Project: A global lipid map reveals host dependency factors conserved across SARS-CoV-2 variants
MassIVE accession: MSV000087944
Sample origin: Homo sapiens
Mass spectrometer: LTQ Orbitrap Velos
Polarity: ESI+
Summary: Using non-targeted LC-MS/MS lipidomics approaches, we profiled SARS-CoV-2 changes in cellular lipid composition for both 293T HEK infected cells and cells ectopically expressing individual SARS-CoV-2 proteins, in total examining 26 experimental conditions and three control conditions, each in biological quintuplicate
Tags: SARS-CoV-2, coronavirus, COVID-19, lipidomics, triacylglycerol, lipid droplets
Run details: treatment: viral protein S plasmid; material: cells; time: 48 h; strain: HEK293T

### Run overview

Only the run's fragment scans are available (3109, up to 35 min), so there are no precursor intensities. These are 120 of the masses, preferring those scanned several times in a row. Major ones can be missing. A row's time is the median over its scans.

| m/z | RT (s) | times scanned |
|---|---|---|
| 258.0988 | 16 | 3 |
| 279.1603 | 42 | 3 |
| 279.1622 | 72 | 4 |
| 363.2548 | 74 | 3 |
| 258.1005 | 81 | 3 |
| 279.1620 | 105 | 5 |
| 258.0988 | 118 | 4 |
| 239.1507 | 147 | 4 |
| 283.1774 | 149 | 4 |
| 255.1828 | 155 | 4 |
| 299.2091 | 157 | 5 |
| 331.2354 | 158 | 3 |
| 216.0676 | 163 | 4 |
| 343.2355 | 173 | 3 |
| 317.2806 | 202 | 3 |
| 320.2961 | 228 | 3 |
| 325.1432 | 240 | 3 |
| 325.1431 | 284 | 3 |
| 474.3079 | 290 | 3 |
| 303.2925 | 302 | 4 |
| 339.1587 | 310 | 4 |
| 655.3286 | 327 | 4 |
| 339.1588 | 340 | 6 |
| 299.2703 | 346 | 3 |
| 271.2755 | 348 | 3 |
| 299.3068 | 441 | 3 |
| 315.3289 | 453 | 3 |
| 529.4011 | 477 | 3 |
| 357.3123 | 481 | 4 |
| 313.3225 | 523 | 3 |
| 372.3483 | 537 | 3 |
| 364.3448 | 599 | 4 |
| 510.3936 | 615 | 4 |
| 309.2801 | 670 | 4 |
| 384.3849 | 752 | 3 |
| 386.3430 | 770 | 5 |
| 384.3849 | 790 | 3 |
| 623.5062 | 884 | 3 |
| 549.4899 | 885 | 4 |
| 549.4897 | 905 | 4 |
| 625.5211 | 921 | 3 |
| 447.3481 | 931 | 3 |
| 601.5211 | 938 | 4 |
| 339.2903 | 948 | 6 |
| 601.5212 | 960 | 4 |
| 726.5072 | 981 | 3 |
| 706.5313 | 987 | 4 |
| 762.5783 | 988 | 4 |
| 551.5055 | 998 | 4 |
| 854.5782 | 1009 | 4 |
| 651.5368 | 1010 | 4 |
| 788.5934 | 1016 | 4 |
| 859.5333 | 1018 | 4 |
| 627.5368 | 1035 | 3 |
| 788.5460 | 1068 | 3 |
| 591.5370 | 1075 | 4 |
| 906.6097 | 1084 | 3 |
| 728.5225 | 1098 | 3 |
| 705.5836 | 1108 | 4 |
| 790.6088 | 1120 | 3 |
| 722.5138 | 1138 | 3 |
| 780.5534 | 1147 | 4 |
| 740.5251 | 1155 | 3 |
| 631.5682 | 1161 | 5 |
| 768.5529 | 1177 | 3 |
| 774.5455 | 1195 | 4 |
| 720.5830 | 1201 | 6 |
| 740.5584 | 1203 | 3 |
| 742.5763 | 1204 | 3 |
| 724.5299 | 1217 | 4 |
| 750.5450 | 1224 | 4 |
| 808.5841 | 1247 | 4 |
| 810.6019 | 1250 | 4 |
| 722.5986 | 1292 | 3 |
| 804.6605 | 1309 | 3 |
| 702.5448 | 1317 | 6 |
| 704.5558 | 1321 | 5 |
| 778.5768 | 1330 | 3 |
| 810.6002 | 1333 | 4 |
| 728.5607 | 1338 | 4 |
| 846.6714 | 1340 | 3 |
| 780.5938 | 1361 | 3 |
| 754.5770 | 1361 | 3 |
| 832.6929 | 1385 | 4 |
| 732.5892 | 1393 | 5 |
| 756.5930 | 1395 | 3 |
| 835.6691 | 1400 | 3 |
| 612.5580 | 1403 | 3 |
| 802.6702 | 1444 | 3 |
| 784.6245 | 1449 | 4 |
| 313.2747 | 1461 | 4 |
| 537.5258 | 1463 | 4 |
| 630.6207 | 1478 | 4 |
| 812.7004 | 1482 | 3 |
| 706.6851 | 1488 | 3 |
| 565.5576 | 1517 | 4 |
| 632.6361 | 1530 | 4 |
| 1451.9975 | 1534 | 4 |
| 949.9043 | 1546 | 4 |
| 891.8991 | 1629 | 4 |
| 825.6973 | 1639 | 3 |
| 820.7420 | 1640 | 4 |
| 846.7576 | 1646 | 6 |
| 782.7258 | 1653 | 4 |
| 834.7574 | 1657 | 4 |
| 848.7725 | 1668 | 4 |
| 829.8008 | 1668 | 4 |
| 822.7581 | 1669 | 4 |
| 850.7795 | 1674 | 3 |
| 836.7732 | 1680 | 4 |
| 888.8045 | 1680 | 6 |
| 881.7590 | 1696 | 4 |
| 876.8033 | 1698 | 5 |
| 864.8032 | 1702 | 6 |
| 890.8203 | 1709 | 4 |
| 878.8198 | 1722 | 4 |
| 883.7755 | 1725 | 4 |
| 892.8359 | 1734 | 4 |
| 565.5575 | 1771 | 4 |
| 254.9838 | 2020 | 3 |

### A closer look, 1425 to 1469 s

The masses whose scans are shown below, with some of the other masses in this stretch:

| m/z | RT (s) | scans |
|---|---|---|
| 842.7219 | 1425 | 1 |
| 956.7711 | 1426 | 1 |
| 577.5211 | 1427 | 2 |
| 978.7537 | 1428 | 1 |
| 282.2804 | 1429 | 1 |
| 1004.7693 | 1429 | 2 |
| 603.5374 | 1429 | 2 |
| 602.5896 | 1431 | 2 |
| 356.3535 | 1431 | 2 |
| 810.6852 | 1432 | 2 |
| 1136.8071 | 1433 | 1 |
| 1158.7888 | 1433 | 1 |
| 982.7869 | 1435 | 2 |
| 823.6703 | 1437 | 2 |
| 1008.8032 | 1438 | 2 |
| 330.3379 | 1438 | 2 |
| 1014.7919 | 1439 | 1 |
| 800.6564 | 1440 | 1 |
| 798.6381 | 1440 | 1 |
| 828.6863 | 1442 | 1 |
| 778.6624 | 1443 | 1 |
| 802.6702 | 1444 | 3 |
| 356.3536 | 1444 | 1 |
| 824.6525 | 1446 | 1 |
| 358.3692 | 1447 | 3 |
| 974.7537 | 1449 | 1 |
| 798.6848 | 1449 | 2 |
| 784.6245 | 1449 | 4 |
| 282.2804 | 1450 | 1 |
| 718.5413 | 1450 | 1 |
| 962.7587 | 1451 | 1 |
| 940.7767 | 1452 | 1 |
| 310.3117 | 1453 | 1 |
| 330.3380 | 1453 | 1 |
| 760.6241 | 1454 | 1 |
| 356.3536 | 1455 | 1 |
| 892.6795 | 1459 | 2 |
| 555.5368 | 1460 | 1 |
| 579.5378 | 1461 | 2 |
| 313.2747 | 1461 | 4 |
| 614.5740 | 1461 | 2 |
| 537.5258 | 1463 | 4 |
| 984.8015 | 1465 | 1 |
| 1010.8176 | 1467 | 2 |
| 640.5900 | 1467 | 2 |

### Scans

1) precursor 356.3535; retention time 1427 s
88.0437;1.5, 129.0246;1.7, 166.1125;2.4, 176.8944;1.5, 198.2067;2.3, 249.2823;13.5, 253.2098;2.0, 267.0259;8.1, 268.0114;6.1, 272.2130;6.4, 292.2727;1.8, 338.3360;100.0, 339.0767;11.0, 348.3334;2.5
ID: Tentative composition C22H46NO2+. Some main peaks are unassigned, so the spectrum may be mixed.

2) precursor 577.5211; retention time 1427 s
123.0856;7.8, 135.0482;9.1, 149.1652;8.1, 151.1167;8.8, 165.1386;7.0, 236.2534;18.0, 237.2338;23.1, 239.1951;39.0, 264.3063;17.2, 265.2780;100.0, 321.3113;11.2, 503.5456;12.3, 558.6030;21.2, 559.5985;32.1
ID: Composition C37H69O4+; not identified further. This scan alone may not settle the call. Some main peaks are unassigned, so the spectrum may be mixed.

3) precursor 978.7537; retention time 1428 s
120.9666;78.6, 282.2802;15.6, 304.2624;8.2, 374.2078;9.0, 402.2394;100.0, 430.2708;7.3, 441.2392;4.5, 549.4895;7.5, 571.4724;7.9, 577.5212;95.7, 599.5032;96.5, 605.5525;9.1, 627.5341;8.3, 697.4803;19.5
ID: Tentative composition C62H101NNaO6+. Another ion of the same compound would help confirm this.
Assigned peaks:
627.5341 = C39H72NaO4+
599.5032 = C37H68NaO4+
577.5212 = C37H69O4+
571.4724 = C35H64NaO4+
549.4895 = C35H65O4+
402.2394 = C22H35NaO5+•
304.2624 = C18H35NNaO+
282.2802 = C18H36NO+

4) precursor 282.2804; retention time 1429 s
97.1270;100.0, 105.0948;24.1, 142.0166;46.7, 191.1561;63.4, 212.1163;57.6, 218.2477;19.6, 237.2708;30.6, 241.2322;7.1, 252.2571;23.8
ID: Tentative composition C18H36NO+. Some main peaks are unassigned, so the spectrum may be mixed.

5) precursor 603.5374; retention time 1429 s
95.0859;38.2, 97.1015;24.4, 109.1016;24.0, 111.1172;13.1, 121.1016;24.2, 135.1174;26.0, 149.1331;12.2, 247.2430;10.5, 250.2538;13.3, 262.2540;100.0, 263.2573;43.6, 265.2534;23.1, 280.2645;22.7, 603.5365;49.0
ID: Composition C39H71O4+; not identified further. Likely class: Glycerolipids. This scan alone may not settle the call.
Assigned peaks:
603.5365 = precursor
265.2534 = C18H33O+
247.2430 = C18H31+
149.1331 = C11H17+
135.1174 = C10H15+
121.1016 = C9H13+
111.1172 = C8H15+
109.1016 = C8H13+
97.1015 = C7H13+
95.0859 = C7H11+

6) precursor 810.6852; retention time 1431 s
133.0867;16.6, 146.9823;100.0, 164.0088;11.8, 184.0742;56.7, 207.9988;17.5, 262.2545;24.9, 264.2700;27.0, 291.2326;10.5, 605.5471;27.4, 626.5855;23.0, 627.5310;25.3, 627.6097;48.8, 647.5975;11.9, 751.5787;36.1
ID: Small ions: 133.0867 C6H13O3+. No confident formula. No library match.

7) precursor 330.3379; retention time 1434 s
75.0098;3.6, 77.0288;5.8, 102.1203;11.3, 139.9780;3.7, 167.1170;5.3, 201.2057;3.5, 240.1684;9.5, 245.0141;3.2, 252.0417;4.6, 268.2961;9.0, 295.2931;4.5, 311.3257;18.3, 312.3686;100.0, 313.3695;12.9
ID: Tentative composition C20H44NO2+. Some main peaks are unassigned, so the spectrum may be mixed.

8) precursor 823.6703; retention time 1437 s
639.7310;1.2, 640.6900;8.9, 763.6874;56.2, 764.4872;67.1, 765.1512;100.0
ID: Composition C46H93N2NaO6P+; not identified further. This scan alone may not settle the call. Some main peaks are unassigned, so the spectrum may be mixed.

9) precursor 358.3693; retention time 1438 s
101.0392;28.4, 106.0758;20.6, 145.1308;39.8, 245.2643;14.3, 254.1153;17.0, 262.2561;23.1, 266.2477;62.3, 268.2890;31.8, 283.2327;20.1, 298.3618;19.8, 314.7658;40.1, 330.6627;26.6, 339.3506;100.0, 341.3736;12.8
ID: Composition C22H48NO2+; not identified further. Some main peaks are unassigned, so the spectrum may be mixed.

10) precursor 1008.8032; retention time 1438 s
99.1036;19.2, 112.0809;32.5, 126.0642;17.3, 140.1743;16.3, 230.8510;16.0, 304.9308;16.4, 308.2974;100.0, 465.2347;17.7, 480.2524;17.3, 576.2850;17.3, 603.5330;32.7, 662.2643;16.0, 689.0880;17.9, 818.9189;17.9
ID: Tentative composition C59H111NO9P+.

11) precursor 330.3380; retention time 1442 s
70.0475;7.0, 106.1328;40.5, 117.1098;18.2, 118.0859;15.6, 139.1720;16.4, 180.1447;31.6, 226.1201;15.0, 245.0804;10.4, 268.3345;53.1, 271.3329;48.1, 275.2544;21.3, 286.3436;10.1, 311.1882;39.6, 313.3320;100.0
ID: Tentative composition C20H44NO2+. Some main peaks are unassigned, so the spectrum may be mixed.

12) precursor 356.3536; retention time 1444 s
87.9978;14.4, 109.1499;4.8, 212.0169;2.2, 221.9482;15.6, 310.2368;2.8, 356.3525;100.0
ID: Composition C22H46NO2+; not identified further.

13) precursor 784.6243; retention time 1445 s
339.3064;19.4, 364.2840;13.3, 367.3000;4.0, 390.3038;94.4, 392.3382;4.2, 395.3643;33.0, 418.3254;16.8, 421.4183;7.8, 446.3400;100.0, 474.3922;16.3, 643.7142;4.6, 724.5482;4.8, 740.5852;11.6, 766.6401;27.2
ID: Tentative composition C45H87NO7P+. This scan alone may not settle the call.

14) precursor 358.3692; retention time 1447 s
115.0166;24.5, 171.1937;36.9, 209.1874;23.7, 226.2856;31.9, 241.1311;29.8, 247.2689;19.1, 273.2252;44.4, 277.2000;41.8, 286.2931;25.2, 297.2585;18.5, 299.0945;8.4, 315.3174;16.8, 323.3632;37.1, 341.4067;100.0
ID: Tentative composition C22H48NO2+.

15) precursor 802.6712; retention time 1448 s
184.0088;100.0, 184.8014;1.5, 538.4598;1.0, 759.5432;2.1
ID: Tentative composition C46H93NO7P+. This scan alone may not settle the call.

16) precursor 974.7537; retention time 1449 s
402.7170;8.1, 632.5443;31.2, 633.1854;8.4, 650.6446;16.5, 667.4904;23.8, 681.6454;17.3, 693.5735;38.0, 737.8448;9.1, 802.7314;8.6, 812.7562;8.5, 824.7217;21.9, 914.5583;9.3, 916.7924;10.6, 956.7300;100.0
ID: Tentative composition C54H104NO13+.

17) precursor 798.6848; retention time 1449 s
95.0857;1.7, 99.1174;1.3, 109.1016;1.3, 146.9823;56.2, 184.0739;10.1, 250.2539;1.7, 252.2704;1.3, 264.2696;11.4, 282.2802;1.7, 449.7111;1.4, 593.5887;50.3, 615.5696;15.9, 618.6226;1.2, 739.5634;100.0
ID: Tentative composition C47H92NO8+. This scan alone may not settle the call.

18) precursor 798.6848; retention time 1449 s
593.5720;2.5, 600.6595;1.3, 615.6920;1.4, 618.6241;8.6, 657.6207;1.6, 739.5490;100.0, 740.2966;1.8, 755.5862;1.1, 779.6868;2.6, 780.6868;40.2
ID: Tentative composition C47H92NO8+. This scan alone may not settle the call. Some main peaks are unassigned, so the spectrum may be mixed.

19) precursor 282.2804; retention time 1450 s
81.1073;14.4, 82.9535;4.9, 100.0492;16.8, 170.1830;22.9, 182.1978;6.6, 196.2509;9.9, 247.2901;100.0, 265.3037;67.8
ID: Tentative composition C18H36NO+. Some main peaks are unassigned, so the spectrum may be mixed.

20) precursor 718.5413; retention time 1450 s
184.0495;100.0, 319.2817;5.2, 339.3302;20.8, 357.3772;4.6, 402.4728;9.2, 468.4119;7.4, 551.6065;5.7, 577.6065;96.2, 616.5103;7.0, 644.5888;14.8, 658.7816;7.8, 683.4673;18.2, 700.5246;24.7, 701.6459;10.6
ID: Tentative composition C39H77NO8P+.

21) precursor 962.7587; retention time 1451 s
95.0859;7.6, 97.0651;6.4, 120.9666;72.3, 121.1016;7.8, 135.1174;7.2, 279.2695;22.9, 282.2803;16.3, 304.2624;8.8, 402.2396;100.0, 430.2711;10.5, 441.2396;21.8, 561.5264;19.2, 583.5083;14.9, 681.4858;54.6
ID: Small ions: 135.1174 C10H15+, 121.1016 C9H13+, 97.0651 C6H9O+, 95.0859 C7H11+. No confident formula. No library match.

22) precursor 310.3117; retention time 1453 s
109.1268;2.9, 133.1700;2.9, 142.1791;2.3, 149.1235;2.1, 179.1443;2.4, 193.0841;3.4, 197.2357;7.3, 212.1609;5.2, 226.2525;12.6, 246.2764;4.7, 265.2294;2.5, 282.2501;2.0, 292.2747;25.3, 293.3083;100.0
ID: Ranked ion formulas (unconfirmed): C20H40NO+, score 0.11. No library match.

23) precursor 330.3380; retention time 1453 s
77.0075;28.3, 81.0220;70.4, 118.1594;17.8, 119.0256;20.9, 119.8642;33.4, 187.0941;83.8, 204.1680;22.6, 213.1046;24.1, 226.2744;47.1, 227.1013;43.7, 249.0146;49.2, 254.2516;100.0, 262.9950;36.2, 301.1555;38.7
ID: Tentative composition C20H44NO2+. Some main peaks are unassigned, so the spectrum may be mixed.

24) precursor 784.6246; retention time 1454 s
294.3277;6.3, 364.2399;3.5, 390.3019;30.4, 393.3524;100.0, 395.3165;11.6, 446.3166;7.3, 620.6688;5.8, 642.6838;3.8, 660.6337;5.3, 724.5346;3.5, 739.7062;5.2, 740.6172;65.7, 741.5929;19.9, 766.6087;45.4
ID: Tentative composition C45H87NO7P+. This scan alone may not settle the call.
Assigned peaks:
660.6337 = C43H82NO3+
395.3165 = C24H43O4+
393.3524 = C29H45+
390.3019 = C24H40NO3+

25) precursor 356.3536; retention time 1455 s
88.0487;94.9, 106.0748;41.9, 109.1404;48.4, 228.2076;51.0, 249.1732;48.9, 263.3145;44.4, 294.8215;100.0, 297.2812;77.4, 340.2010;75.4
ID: Tentative composition C22H46NO2+. Some main peaks are unassigned, so the spectrum may be mixed.

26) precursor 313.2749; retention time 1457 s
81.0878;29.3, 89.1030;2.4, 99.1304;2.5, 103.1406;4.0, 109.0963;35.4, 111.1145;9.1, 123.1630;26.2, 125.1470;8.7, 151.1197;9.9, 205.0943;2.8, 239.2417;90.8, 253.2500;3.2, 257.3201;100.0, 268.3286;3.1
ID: Composition C19H37O3+; not identified further. This scan alone may not settle the call. Some main peaks are unassigned, so the spectrum may be mixed.

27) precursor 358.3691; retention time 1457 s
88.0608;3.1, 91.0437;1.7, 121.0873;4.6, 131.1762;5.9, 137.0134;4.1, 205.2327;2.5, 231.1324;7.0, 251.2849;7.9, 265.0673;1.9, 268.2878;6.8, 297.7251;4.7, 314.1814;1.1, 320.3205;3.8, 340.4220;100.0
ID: Tentative composition C22H48NO2+.

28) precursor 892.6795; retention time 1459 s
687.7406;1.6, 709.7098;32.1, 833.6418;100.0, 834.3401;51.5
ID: C50H96NNaO8P+; most likely C50H96NO8P as [M+Na]+. No structure assigned. This scan alone may not settle the call.
Assigned peaks:
833.6418 = C48H91NaO7P+ loss of C2H5NO
709.7098 = C46H93O4+

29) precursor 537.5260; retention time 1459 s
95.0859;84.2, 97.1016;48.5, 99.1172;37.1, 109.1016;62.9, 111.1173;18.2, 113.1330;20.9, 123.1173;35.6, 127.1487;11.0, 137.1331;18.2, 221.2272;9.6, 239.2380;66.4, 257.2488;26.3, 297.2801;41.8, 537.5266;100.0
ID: Ranked ion formulas (unconfirmed): C35H69O3+, score 0.78. The first would be C35H68O3 as [M+H]+. Under C35H69O3+: fragments: 297.2801 C19H37O2+, 257.2488 C16H33O2+, 239.2380 C16H31O+, 221.2272 C16H29+, 137.1331 C10H17+, 127.1487 C9H19+, 123.1173 C9H15+, 113.1330 C8H17+, 111.1173 C8H15+, 109.1016 C8H13+, 99.1172 C7H15+, 97.1016 C7H13+, 95.0859 C7H11+. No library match.

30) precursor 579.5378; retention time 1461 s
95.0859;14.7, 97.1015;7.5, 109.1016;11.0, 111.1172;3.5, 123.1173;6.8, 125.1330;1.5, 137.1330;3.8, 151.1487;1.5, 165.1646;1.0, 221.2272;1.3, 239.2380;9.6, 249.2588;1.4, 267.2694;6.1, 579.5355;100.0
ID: Tentative composition C37H71O4+.
Assigned peaks:
579.5355 = precursor
267.2694 = C18H35O+
249.2588 = C18H33+
239.2380 = C16H31O+
221.2272 = C16H29+
165.1646 = C12H21+
151.1487 = C11H19+
137.1330 = C10H17+
125.1330 = C9H17+
123.1173 = C9H15+
111.1172 = C8H15+
109.1016 = C8H13+
97.1015 = C7H13+
95.0859 = C7H11+

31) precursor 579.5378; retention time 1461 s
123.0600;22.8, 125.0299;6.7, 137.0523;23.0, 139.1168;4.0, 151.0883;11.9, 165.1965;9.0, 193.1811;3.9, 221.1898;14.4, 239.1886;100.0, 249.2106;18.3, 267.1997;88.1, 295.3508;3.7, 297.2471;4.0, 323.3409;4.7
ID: Composition C37H71O4+; not identified further. This scan alone may not settle the call.

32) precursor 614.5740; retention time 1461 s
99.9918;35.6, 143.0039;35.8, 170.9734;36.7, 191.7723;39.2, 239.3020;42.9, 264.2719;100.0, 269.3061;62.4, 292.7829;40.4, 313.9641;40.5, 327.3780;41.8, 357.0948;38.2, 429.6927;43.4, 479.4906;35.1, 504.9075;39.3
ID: Tentative composition C37H76NO5+. This scan alone may not settle the call.

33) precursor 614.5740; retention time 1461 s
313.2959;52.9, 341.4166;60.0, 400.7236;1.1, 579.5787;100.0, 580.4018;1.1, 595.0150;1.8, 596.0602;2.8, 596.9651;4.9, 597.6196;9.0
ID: Tentative composition C37H76NO5+. This scan alone may not settle the call.

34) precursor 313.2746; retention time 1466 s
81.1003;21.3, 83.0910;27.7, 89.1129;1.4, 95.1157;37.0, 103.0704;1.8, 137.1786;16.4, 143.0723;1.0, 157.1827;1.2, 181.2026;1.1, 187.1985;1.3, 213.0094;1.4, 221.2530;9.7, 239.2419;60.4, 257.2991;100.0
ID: Composition C19H37O3+; not identified further. This scan alone may not settle the call. Some main peaks are unassigned, so the spectrum may be mixed.

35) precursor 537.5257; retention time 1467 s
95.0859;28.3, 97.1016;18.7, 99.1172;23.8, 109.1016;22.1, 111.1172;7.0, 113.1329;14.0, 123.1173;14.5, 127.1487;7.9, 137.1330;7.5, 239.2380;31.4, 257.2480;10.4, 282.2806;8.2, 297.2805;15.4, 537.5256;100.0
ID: Ranked ion formulas (unconfirmed): C35H69O3+, score 0.82. The first would be C35H68O3 as [M+H]+. Under C35H69O3+: fragment formulas: 297.2805 C19H37O2+, 257.2480 C16H33O2+, 239.2380 C16H31O+, 137.1330 C10H17+, 127.1487 C9H19+, 123.1173 C9H15+, 113.1329 C8H17+, 111.1172 C8H15+, 109.1016 C8H13+, 99.1172 C7H15+, 97.1016 C7H13+, 95.0859 C7H11+. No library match.

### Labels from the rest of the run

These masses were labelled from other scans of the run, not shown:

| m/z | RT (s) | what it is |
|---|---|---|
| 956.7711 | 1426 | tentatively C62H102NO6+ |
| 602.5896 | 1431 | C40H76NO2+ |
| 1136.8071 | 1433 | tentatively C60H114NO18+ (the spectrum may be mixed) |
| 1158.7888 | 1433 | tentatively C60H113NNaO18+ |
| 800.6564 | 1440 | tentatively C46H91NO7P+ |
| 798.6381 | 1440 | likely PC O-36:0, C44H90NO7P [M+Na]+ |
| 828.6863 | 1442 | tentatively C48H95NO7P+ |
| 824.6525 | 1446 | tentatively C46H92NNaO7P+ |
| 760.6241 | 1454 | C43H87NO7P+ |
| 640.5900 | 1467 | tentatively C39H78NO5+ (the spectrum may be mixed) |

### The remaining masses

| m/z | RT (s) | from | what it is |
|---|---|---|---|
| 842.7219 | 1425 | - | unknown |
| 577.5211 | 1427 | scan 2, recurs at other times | probably C37H69O4+ (the spectrum may be mixed) (perhaps background, or a peak's tail) |
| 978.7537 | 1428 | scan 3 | tentatively C62H101NNaO6+ |
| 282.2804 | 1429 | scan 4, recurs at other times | tentatively C18H36NO+ (the spectrum may be mixed) (perhaps background, or a peak's tail) |
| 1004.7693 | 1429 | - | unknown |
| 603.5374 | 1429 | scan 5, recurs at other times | probably C39H71O4+ (perhaps background, or a peak's tail) |
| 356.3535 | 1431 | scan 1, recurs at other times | tentatively C22H46NO2+ (the spectrum may be mixed) (perhaps background, or a peak's tail) |
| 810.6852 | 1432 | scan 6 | unknown |
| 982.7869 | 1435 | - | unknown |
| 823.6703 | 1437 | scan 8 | probably C46H93N2NaO6P+ (the spectrum may be mixed) |
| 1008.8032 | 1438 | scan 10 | tentatively C59H111NO9P+ |
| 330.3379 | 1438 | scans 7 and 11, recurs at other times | tentatively C20H44NO2+ (the spectrum may be mixed) (perhaps background, or a peak's tail) |
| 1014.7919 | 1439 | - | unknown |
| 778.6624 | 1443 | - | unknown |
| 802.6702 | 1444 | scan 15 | tentatively C46H93NO7P+ |
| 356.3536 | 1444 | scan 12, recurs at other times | probably C22H46NO2+ (perhaps background, or a peak's tail) |
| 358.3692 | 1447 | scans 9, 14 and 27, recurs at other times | probably C22H48NO2+ (the spectrum may be mixed) (perhaps background, or a peak's tail) |
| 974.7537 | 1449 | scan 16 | tentatively C54H104NO13+ |
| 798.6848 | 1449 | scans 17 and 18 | tentatively C47H92NO8+ |
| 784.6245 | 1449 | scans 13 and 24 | tentatively C45H87NO7P+ |
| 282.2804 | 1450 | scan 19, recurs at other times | tentatively C18H36NO+ (the spectrum may be mixed) (perhaps background, or a peak's tail) |
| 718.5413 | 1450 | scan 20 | tentatively C39H77NO8P+ |
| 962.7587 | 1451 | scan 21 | unknown |
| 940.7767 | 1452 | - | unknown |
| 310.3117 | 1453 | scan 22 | unknown |
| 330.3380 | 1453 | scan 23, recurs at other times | tentatively C20H44NO2+ (the spectrum may be mixed) (perhaps background, or a peak's tail) |
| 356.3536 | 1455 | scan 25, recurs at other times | tentatively C22H46NO2+ (the spectrum may be mixed) (perhaps background, or a peak's tail) |
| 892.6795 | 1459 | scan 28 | probably C50H96NO8P [M+Na]+ |
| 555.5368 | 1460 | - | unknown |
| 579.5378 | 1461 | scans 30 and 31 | tentatively C37H71O4+ |
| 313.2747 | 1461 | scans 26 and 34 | probably C19H37O3+ (the spectrum may be mixed) |
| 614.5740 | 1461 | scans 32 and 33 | tentatively C37H76NO5+ |
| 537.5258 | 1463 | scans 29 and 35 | unknown |
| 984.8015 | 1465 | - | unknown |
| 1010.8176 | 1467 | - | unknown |